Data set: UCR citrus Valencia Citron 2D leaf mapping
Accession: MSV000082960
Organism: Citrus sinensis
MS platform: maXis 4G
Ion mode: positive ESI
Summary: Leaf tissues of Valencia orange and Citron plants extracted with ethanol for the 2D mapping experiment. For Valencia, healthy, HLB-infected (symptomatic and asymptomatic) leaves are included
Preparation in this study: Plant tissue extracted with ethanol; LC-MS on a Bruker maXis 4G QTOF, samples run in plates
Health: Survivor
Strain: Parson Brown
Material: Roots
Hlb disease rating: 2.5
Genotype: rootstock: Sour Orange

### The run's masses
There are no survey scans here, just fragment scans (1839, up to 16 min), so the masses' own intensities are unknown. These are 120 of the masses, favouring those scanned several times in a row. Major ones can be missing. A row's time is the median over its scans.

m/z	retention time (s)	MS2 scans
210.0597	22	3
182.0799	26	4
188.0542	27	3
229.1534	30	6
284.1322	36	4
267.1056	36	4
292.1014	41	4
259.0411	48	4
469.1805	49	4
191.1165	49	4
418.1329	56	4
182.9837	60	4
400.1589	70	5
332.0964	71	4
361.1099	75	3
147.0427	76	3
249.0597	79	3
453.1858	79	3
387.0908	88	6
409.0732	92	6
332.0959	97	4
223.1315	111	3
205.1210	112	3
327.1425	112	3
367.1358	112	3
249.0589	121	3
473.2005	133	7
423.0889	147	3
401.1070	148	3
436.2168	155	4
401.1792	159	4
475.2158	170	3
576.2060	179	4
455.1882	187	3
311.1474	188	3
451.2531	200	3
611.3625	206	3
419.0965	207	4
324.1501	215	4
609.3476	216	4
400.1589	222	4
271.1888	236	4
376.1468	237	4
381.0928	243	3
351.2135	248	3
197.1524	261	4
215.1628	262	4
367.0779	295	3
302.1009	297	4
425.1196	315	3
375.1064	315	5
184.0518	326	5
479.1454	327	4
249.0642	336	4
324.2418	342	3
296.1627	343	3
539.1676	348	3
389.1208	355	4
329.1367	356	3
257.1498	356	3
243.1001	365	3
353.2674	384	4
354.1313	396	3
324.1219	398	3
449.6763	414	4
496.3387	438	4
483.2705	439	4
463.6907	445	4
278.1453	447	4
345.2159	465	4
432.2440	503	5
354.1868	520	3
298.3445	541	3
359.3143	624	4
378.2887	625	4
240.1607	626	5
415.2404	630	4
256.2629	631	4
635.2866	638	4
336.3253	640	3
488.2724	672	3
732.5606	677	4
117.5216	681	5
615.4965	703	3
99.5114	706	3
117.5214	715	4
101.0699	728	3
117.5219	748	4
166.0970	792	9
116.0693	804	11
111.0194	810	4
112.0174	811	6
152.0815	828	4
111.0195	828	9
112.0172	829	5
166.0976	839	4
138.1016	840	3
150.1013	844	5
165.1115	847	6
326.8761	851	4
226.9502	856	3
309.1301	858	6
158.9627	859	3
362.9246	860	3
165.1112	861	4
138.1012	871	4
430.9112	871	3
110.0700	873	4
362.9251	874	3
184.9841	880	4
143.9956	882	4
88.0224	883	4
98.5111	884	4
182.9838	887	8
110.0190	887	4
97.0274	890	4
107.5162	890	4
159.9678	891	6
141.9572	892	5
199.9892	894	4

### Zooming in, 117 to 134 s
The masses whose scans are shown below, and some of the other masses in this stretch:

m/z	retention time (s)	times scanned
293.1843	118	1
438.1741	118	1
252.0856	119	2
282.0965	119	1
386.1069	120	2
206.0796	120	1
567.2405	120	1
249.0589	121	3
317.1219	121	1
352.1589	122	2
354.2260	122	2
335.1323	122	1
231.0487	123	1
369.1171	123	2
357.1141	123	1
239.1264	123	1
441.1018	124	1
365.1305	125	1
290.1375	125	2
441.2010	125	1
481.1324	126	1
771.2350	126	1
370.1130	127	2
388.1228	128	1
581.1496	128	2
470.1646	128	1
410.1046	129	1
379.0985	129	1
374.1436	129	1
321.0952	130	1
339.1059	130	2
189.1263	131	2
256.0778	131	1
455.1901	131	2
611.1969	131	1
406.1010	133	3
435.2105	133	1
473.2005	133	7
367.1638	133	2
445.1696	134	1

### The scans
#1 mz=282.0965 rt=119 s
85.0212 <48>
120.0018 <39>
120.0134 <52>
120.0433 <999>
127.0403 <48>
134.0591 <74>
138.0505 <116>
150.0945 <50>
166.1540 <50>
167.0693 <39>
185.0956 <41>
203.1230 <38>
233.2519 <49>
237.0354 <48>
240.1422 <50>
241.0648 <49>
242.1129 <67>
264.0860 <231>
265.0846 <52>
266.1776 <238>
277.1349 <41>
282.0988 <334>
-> Likely formula C13H17NO7 ([M+H-H2O]+, ion C13H16NO6+). A better scan would help confirm this.
Peak formulas, by exact mass:
  120.0433 = C7H6NO+
  134.0591 = C8H8NO+
  237.0354 = C11H9O6+ (C2H7N lost)
  264.0860 = C13H14NO5+ (H2O lost)
Candidates for C13H17NO7 [M+H-H2O]+, with the chance of each:
  Nc1ccc(C(=O)OCC2OC(O)C(O)C(O)C2O)cc1 (in silico): 12%
  anthraniloyl-O-glucose, Nc1ccccc1C(=O)OC1OC(CO)C(O)C(O)C1O: 5%
  Nc1ccccc1C(=O)OCC1OC(O)C(O)C(O)C1O (in silico): 4%
  Nc1ccc(C(=O)OCC(O)C(O)C(O)C(O)C=O)cc1 (in silico): 3%
  none of these: 76%

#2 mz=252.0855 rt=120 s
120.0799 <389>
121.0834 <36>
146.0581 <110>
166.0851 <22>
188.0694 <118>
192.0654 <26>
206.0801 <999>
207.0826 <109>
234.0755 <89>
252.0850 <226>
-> [M+H]+ of C12H13NO5, probably n-carboxyacetyl-d-phenylalanine, O=C(O)CC(=O)NC(Cc1ccccc1)C(=O)O. Class: Carboxylic acids and derivatives.
Peak formulas, by exact mass:
  120.0799 = C8H10N+ phenylalanine immonium
  146.0581 = C9H8NO+
  188.0694 = C11H10NO2+ (CH2O2 + H2O lost)
  206.0801 = C11H12NO3+ (CH2O2 lost)
  234.0755 = C12H12NO4+ (H2O lost)
  252.0850 = C12H14NO5+ precursor
Candidates for C12H13NO5 [M+H]+, with the chance of each:
  n-carboxyacetyl-d-phenylalanine, O=C(O)CC(=O)NC(Cc1ccccc1)C(=O)O: 74%
  none of these: 26%

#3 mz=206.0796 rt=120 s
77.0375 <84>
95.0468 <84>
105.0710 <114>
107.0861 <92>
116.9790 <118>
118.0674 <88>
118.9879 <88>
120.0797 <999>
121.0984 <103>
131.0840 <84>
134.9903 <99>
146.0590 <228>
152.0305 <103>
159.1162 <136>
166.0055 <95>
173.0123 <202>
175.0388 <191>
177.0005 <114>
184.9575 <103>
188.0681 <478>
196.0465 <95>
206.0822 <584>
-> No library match. Candidate ion formulas, none certain: C11H12NO3+ 0.90. Top candidate: [M+H]+ of C11H11NO3. Assuming C11H12NO3+: assigned product ions: 188.0681 C11H10NO2+, 175.0388 C10H7O3+, 146.0590 C9H8NO+, 131.0840 C10H11+, 120.0797 C8H10N+, 107.0861 C8H11+, 77.0375 C6H5+. Neutral losses: H2O to 188.0681, C2H4O2 to 146.0590, C3H2O3 to 120.0797.

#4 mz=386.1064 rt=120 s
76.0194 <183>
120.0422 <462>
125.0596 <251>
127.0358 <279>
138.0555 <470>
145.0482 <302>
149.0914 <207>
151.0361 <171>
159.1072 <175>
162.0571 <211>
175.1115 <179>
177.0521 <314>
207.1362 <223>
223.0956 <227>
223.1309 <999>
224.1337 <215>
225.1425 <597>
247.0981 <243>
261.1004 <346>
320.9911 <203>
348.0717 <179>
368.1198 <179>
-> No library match. No formula scored well. Small ions: 125.0596 C7H9O2+.

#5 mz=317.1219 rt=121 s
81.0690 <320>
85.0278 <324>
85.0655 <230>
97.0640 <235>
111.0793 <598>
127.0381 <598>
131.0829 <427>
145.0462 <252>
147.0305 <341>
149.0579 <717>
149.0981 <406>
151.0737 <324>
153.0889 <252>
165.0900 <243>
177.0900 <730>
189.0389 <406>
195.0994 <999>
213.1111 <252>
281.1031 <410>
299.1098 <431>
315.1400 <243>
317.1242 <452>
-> Best ion formula, uncertain: C14H21O8+.
Peak formulas, by exact mass:
  81.0690 = C6H9+
  85.0278 = C4H5O2+
  85.0655 = C5H9O+
  97.0640 = C6H9O+
  111.0793 = C7H11O+
  127.0381 = C6H7O3+
  131.0829 = C10H11+
  149.0579 = C9H9O2+
  151.0737 = C9H11O2+
  153.0889 = C9H13O2+
  165.0900 = C10H13O2+
  177.0900 = C11H13O2+
  189.0389 = C7H9O6+
  195.0994 = C11H15O3+
  213.1111 = C11H17O4+
  299.1098 = C14H19O7+ (H2O lost)

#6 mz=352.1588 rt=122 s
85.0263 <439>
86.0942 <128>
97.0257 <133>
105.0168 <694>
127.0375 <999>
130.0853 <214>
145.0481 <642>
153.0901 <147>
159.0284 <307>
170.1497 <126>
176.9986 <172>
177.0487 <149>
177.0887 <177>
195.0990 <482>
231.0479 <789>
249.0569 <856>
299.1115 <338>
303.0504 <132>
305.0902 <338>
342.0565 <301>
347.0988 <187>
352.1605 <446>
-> Composition C14H26NO9+; not identified further.
Peak formulas, by exact mass:
  85.0263 = C4H5O2+
  105.0168 = C3H5O4+
  127.0375 = C6H7O3+
  145.0481 = C6H9O4+
  153.0901 = C9H13O2+
  159.0284 = C6H7O5+
  177.0887 = C11H13O2+
  195.0990 = C11H15O3+
  249.0569 = C9H13O8+
  299.1115 = C14H19O7+ (2 H2O + NH3 lost)
  352.1605 = C14H26NO9+ precursor

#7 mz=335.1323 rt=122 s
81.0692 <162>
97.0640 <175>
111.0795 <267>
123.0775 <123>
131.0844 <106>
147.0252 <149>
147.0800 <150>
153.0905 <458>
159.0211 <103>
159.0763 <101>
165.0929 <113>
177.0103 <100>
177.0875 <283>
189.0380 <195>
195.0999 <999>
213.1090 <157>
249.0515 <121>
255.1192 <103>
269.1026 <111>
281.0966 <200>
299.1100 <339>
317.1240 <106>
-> Composition C14H23O9+; not identified further. Another ion of the same compound would help confirm this.
Peak formulas, by exact mass:
  81.0692 = C6H9+
  97.0640 = C6H9O+
  111.0795 = C7H11O+
  131.0844 = C10H11+
  147.0800 = C10H11O+
  153.0905 = C9H13O2+
  189.0380 = C7H9O6+
  195.0999 = C11H15O3+
  213.1090 = C11H17O4+
  255.1192 = C13H19O5+ (CH4O4 lost)
  299.1100 = C14H19O7+ (2 H2O lost)

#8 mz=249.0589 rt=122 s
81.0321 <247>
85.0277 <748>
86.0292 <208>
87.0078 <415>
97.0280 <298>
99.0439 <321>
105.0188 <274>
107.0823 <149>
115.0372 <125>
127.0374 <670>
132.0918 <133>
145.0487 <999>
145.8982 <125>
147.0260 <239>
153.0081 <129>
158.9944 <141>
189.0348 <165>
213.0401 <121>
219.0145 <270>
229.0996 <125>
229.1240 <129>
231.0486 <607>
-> Best ion formula, uncertain: C9H13O8+. Possibly formed in the source.
Peak formulas, by exact mass:
  81.0321 = C5H5O+
  85.0277 = C4H5O2+
  87.0078 = C3H3O3+
  97.0280 = C5H5O2+
  99.0439 = C5H7O2+
  105.0188 = C3H5O4+
  115.0372 = C5H7O3+
  127.0374 = C6H7O3+
  145.0487 = C6H9O4+
  231.0486 = C9H11O7+ (H2O lost)

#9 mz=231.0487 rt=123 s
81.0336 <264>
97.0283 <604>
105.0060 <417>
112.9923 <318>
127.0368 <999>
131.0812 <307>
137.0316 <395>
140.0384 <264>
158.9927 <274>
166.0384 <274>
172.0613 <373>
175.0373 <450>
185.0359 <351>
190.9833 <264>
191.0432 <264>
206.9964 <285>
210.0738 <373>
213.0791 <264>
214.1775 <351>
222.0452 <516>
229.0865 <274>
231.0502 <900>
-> Best ion formula, uncertain: C9H11O7+. A better scan would help confirm this.

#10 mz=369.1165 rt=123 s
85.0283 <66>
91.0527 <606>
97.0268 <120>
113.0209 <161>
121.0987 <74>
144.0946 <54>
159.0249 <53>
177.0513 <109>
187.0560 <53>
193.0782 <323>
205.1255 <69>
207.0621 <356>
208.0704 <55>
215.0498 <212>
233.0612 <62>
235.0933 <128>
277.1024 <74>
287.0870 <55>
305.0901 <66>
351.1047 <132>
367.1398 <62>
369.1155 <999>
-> Best ion formula, uncertain: C17H21O9+.
Peak formulas, by exact mass:
  85.0283 = C4H5O2+
  91.0527 = C7H7+
  97.0268 = C5H5O2+
  121.0987 = C9H13+
  207.0621 = C11H11O4+
  235.0933 = C13H15O4+
  277.1024 = C15H17O5+ (C2H4O4 lost)
  287.0870 = C16H15O5+
  351.1047 = C17H19O8+ (H2O lost)
  369.1155 = C17H21O9+ precursor

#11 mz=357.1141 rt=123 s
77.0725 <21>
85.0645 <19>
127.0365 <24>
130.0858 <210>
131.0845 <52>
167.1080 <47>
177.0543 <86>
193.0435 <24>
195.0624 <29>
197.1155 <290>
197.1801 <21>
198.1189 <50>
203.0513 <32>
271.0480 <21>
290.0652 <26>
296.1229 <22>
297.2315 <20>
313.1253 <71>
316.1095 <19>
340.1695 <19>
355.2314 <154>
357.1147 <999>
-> Likely formula C14H22O9 ([M+Na]+, ion C14H22NaO9+). A better scan would help confirm this.
Peak formulas, by exact mass:
  85.0645 = C5H9O+
  131.0845 = C10H11+
  177.0543 = C10H9O3+
  197.1155 = C11H17O3+
  203.0513 = C6H12NaO6+
  313.1253 = C13H22NaO7+ (CO2 lost)
  357.1147 = C14H22NaO9+ precursor

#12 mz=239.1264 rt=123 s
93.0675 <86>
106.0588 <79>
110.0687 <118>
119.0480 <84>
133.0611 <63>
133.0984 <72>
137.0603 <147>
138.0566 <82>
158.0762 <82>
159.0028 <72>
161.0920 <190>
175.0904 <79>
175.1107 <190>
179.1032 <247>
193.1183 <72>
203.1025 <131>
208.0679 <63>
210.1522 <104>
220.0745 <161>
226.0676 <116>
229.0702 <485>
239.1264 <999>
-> Best ion formula, uncertain: C13H19O4+.

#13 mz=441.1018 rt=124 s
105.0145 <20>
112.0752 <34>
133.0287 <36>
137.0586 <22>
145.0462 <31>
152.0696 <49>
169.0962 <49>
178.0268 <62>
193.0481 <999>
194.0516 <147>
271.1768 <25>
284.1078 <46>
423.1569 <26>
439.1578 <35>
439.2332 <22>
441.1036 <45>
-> Likely formula C19H20O12 ([M+H]+, ion C19H21O12+). A better scan would help confirm this.
Peak formulas, by exact mass:
  193.0481 = C10H9O4+
  441.1036 = C19H21O12+ precursor

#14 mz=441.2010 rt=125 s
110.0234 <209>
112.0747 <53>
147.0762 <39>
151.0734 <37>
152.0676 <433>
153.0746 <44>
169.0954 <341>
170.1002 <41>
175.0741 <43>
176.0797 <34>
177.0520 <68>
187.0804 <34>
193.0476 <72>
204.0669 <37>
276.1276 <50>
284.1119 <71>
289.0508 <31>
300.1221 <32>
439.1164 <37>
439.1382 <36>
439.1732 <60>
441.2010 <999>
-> Likely formula C24H28N2O6 ([M+H]+, ion C24H29N2O6+). A better scan would help confirm this.
Peak formulas, by exact mass:
  110.0234 = C5H4NO2+
  112.0747 = C6H10NO+
  147.0762 = C5H11N2O3+
  151.0734 = C9H11O2+
  153.0746 = C5H13O5+
  169.0954 = C8H13N2O2+
  175.0741 = C11H11O2+
  177.0520 = C10H9O3+
  193.0476 = C10H9O4+
  284.1119 = C13H18NO6+
  300.1221 = C17H18NO4+
  441.2010 = C24H29N2O6+ precursor

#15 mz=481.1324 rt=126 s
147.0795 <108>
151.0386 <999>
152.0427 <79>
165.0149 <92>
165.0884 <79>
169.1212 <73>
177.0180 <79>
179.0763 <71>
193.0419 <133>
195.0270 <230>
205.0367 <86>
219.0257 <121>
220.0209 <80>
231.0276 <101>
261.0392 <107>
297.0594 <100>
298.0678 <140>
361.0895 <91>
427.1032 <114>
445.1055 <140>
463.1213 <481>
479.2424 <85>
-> Likely formula C22H24O12 ([M+H]+, ion C22H25O12+). A better scan would help confirm this.
Peak formulas, by exact mass:
  147.0795 = C10H11O+
  151.0386 = C8H7O3+
  165.0884 = C10H13O2+
  169.1212 = C10H17O2+
  177.0180 = C9H5O4+
  195.0270 = C9H7O5+
  219.0257 = C11H7O5+
  231.0276 = C12H7O5+
  261.0392 = C13H9O6+
  297.0594 = C13H13O8+
  361.0895 = C18H17O8+
  445.1055 = C22H21O10+ (2 H2O lost)
  463.1213 = C22H23O11+ (H2O lost)

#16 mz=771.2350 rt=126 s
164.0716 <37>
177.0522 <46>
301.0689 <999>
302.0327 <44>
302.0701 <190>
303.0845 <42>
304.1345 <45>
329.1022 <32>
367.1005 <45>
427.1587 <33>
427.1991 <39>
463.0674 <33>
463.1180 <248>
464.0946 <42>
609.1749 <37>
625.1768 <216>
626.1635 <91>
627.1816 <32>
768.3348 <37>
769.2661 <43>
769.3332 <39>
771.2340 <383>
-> Likely formula C34H42O20 ([M+H]+, ion C34H43O20+). Class: Flavonoids.
Peak formulas, by exact mass:
  177.0522 = C10H9O3+
  301.0689 = C16H13O6+
  303.0845 = C16H15O6+
  367.1005 = C17H19O9+
  463.1180 = C22H23O11+
  625.1768 = C28H33O16+
  771.2340 = C34H43O20+ precursor

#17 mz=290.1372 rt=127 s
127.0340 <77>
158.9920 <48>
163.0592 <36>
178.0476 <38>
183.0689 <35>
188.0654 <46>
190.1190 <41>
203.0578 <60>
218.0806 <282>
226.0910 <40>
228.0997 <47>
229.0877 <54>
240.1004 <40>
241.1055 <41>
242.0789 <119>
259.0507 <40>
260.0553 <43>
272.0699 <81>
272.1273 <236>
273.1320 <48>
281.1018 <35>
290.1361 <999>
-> Likely formula C16H19NO4 ([M+H]+, ion C16H20NO4+).

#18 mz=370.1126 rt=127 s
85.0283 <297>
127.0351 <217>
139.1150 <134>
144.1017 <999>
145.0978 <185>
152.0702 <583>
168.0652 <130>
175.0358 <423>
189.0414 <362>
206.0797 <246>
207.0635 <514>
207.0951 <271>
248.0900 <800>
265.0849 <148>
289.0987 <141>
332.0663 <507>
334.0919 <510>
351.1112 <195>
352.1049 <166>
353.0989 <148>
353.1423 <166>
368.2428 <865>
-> Best ion formula, uncertain: C16H20NO9+. Another ion of the same compound would help confirm this.
Peak formulas, by exact mass:
  85.0283 = C4H5O2+
  144.1017 = C7H14NO2+
  152.0702 = C8H10NO2+
  168.0652 = C8H10NO3+
  175.0358 = C10H7O3+
  206.0797 = C11H12NO3+
  207.0635 = C11H11O4+
  248.0900 = C13H14NO4+
  334.0919 = C16H16NO7+ (2 H2O lost)

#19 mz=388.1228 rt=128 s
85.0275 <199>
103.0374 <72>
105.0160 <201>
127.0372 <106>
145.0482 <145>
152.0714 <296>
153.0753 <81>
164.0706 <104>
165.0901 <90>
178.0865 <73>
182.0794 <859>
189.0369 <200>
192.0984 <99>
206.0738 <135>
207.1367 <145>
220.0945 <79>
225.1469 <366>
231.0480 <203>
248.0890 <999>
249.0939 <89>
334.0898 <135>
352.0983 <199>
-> Likely formula C16H21NO10 ([M+H]+, ion C16H22NO10+).
Peak formulas, by exact mass:
  85.0275 = C4H5O2+
  103.0374 = C4H7O3+
  105.0160 = C3H5O4+
  127.0372 = C6H7O3+
  145.0482 = C6H9O4+
  164.0706 = C9H10NO2+
  165.0901 = C10H13O2+
  182.0794 = C9H12NO3+
  189.0369 = C7H9O6+
  207.1367 = C13H19O2+
  220.0945 = C12H14NO3+
  225.1469 = C13H21O3+
  231.0480 = C9H11O7+
  248.0890 = C13H14NO4+
  334.0898 = C16H16NO7+ (3 H2O lost)
  352.0983 = C16H18NO8+ (2 H2O lost)

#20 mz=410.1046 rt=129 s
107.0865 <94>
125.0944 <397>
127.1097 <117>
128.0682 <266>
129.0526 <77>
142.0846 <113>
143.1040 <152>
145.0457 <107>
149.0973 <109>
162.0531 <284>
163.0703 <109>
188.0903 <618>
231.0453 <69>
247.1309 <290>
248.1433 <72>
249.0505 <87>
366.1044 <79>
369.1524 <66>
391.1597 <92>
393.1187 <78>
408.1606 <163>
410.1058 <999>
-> Elutes with scan 19, and the two masses fit one molecule, C16H21NO10, as [M+H]+ there and [M+Na]+ here. Going by this scan only: Likely formula C18H19NO10 ([M+H]+, ion C18H20NO10+). A better scan would help confirm this.
Peak formulas, by exact mass:
  125.0944 = C8H13O+
  127.1097 = C8H15O+
  128.0682 = C6H10NO2+
  129.0526 = C6H9O3+
  142.0846 = C7H12NO2+
  143.1040 = C8H15O2+
  162.0531 = C9H8NO2+
  188.0903 = C8H14NO4+
  247.1309 = C15H19O3+
  249.0505 = C16H9O3+
  410.1058 = C18H20NO10+ precursor

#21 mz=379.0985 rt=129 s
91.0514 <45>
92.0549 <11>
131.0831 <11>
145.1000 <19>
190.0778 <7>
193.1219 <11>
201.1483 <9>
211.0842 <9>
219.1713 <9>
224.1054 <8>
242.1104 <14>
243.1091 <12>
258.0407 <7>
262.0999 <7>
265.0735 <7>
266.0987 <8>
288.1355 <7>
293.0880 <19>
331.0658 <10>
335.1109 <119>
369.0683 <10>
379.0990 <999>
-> Best ion formula, uncertain: C16H20NaO9+. Another ion of the same compound would help confirm this.

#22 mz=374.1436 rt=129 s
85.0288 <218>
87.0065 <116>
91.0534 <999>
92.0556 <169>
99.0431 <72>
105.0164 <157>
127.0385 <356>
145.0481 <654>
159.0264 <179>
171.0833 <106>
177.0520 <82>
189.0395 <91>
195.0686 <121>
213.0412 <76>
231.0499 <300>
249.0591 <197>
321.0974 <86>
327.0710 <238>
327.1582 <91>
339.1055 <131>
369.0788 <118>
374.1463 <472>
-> Likely formula C16H20O9 ([M+NH4]+, ion C16H24NO9+). A better scan would help confirm this.
Peak formulas, by exact mass:
  85.0288 = C4H5O2+
  87.0065 = C3H3O3+
  91.0534 = C7H7+
  99.0431 = C5H7O2+
  105.0164 = C3H5O4+
  127.0385 = C6H7O3+
  145.0481 = C6H9O4+
  159.0264 = C6H7O5+
  177.0520 = C10H9O3+
  189.0395 = C7H9O6+
  231.0499 = C9H11O7+
  249.0591 = C9H13O8+
  339.1055 = C16H19O8+ (H2O + NH3 lost)
Candidates for C16H20O9 [M+NH4]+, with the chance of each:
  O=C(O)CC(=O)OCC1OC(OCc2ccccc2)C(O)C(O)C1O: 19%
  Cc1ccc(OC2OC(COC(=O)CC(=O)O)C(O)C(O)C2O)cc1 (in silico): 3%
  none of these: 78%

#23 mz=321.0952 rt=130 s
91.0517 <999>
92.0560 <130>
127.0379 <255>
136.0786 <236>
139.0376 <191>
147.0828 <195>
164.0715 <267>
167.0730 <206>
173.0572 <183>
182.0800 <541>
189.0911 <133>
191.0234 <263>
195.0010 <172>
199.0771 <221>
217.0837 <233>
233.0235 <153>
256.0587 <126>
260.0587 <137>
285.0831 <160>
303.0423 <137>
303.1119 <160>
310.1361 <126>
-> Composition C16H17O7+; not identified further. Another ion of the same compound would help confirm this. Much of the strong signal is not assigned to this ion.

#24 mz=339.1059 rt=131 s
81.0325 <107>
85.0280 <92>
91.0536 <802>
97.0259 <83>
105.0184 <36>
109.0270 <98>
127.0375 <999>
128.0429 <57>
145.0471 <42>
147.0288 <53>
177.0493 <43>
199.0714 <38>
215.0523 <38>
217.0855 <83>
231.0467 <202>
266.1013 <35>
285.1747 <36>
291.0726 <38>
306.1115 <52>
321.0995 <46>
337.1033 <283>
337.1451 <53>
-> Appears at about the same time as scan 22, and the two masses fit one molecule, C16H20O9, as [M+NH4]+ there and [M+H-H2O]+ here. That would make the ion C16H19O8+.
Peak formulas, by exact mass:
  81.0325 = C5H5O+
  85.0280 = C4H5O2+
  91.0536 = C7H7+
  109.0270 = C6H5O2+
  127.0375 = C6H7O3+
  145.0471 = C6H9O4+
  147.0288 = C5H7O5+
  217.0855 = C13H13O3+
  231.0467 = C9H11O7+

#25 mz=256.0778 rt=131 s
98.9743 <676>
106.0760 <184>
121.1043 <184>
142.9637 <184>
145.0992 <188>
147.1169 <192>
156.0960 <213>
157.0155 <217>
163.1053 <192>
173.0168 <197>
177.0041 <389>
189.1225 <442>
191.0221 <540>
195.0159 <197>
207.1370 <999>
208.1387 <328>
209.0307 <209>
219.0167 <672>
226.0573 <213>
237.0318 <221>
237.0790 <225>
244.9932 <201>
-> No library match. No formula scored well.

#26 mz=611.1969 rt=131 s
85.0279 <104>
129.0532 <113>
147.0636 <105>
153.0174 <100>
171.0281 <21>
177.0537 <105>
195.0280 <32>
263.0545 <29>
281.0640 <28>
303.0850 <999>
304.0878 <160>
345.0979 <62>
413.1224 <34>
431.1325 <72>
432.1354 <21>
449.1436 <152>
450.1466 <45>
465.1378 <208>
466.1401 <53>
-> Hesperidin, C28H34O15, [M+H]+, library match (level 2). SMILES COc1ccc(C2CC(=O)c3c(O)cc(OC4OC(COC5OC(C)C(O)C(O)C5O)C(O)C(O)C4O)cc3O2)cc1O Ambiguous: 7-[(2-O-alpha-L-Rhamnopyranosyl-beta-D-glucopyranosyl)oxy]-4',5-dihydroxy-3'-methoxyflavanone (COc1cc(C2CC(=O)c3c(O)cc(OC4OC(CO)C(O)C(O)C4OC4OC(C)C(O)C(O)C4O)cc3O2)ccc1O) fits too. (Flavonoids).
Peak formulas, by exact mass:
  85.0279 = C4H5O2+
  129.0532 = C6H9O3+
  147.0636 = C6H11O4+
  153.0174 = C7H5O4+
  177.0537 = C10H9O3+
  195.0280 = C9H7O5+
  263.0545 = C13H11O6+
  303.0850 = C16H15O6+
  345.0979 = C11H21O12+
  431.1325 = C22H23O9+
  465.1378 = C22H25O11+

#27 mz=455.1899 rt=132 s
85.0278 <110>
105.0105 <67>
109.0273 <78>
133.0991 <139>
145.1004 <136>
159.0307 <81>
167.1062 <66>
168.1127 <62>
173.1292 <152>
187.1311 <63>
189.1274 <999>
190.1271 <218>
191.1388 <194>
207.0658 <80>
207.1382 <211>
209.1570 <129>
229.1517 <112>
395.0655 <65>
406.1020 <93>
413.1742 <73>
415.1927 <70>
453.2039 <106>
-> Best ion formula, uncertain: C22H31O10+.
Peak formulas, by exact mass:
  85.0278 = C4H5O2+
  109.0273 = C6H5O2+
  133.0991 = C10H13+
  145.1004 = C11H13+
  167.1062 = C10H15O2+
  187.1311 = C10H19O3+
  189.1274 = C13H17O+
  413.1742 = C20H29O9+ (C2H2O lost)

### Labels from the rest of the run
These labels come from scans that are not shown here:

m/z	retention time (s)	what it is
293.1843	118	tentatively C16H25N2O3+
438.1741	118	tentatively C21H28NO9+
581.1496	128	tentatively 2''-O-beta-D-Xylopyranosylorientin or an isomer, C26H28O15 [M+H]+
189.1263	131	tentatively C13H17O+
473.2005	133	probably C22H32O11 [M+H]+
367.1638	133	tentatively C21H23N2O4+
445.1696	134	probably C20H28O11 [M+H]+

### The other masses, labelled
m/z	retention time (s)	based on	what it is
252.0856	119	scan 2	likely n-carboxyacetyl-d-phenylalanine, C12H13NO5 [M+H]+
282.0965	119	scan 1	probably C13H17NO7 [M+H-H2O]+
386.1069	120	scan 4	unassigned
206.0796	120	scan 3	unassigned
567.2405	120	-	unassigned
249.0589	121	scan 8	tentatively C9H13O8+
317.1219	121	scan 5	tentatively C14H21O8+
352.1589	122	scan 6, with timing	probably [M+NH4]+ of the molecule that gives 357.1141 (C14H22O9)
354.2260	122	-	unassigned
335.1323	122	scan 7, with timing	probably [M+H]+ of the molecule that gives 357.1141 (C14H22O9)
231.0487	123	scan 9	tentatively C9H11O7+
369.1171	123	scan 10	tentatively C17H21O9+
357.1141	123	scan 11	probably C14H22O9 [M+Na]+
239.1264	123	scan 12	tentatively C13H19O4+
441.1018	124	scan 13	probably C19H20O12 [M+H]+
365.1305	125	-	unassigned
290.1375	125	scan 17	probably C16H19NO4 [M+H]+
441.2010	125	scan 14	probably C24H28N2O6 [M+H]+
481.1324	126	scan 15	probably C22H24O12 [M+H]+
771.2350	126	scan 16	probably C34H42O20 [M+H]+
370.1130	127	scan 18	tentatively C16H20NO9+
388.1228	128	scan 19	probably C16H21NO10 [M+H]+
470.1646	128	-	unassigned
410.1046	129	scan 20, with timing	probably C18H19NO10 [M+H]+, though it may just be [M+Na]+ of the molecule that gives 388.1228 (C16H21NO10)
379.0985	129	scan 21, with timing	probably [M+Na]+ of the molecule that gives 374.1436 (C16H20O9)
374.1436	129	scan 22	probably C16H20O9 [M+NH4]+
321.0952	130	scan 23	probably C16H17O7+ (the spectrum may be mixed)
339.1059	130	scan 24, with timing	probably [M+H-H2O]+ of the molecule that gives 374.1436 (C16H20O9)
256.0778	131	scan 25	unassigned
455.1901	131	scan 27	tentatively C22H31O10+
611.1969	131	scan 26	putatively Hesperidin or an isomer, C28H34O15 [M+H]+
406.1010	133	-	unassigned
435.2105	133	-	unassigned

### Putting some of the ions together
- At 123 s, 3 masses probably come from one molecule, C14H22O9: 357.1141 [M+Na]+, 335.1323 [M+H]+ and 352.1589 [M+NH4]+.
- At 129 s, 3 masses probably come from one molecule, C16H20O9: 374.1436 [M+NH4]+, 379.0985 [M+Na]+ and 339.1059 [M+H-H2O]+.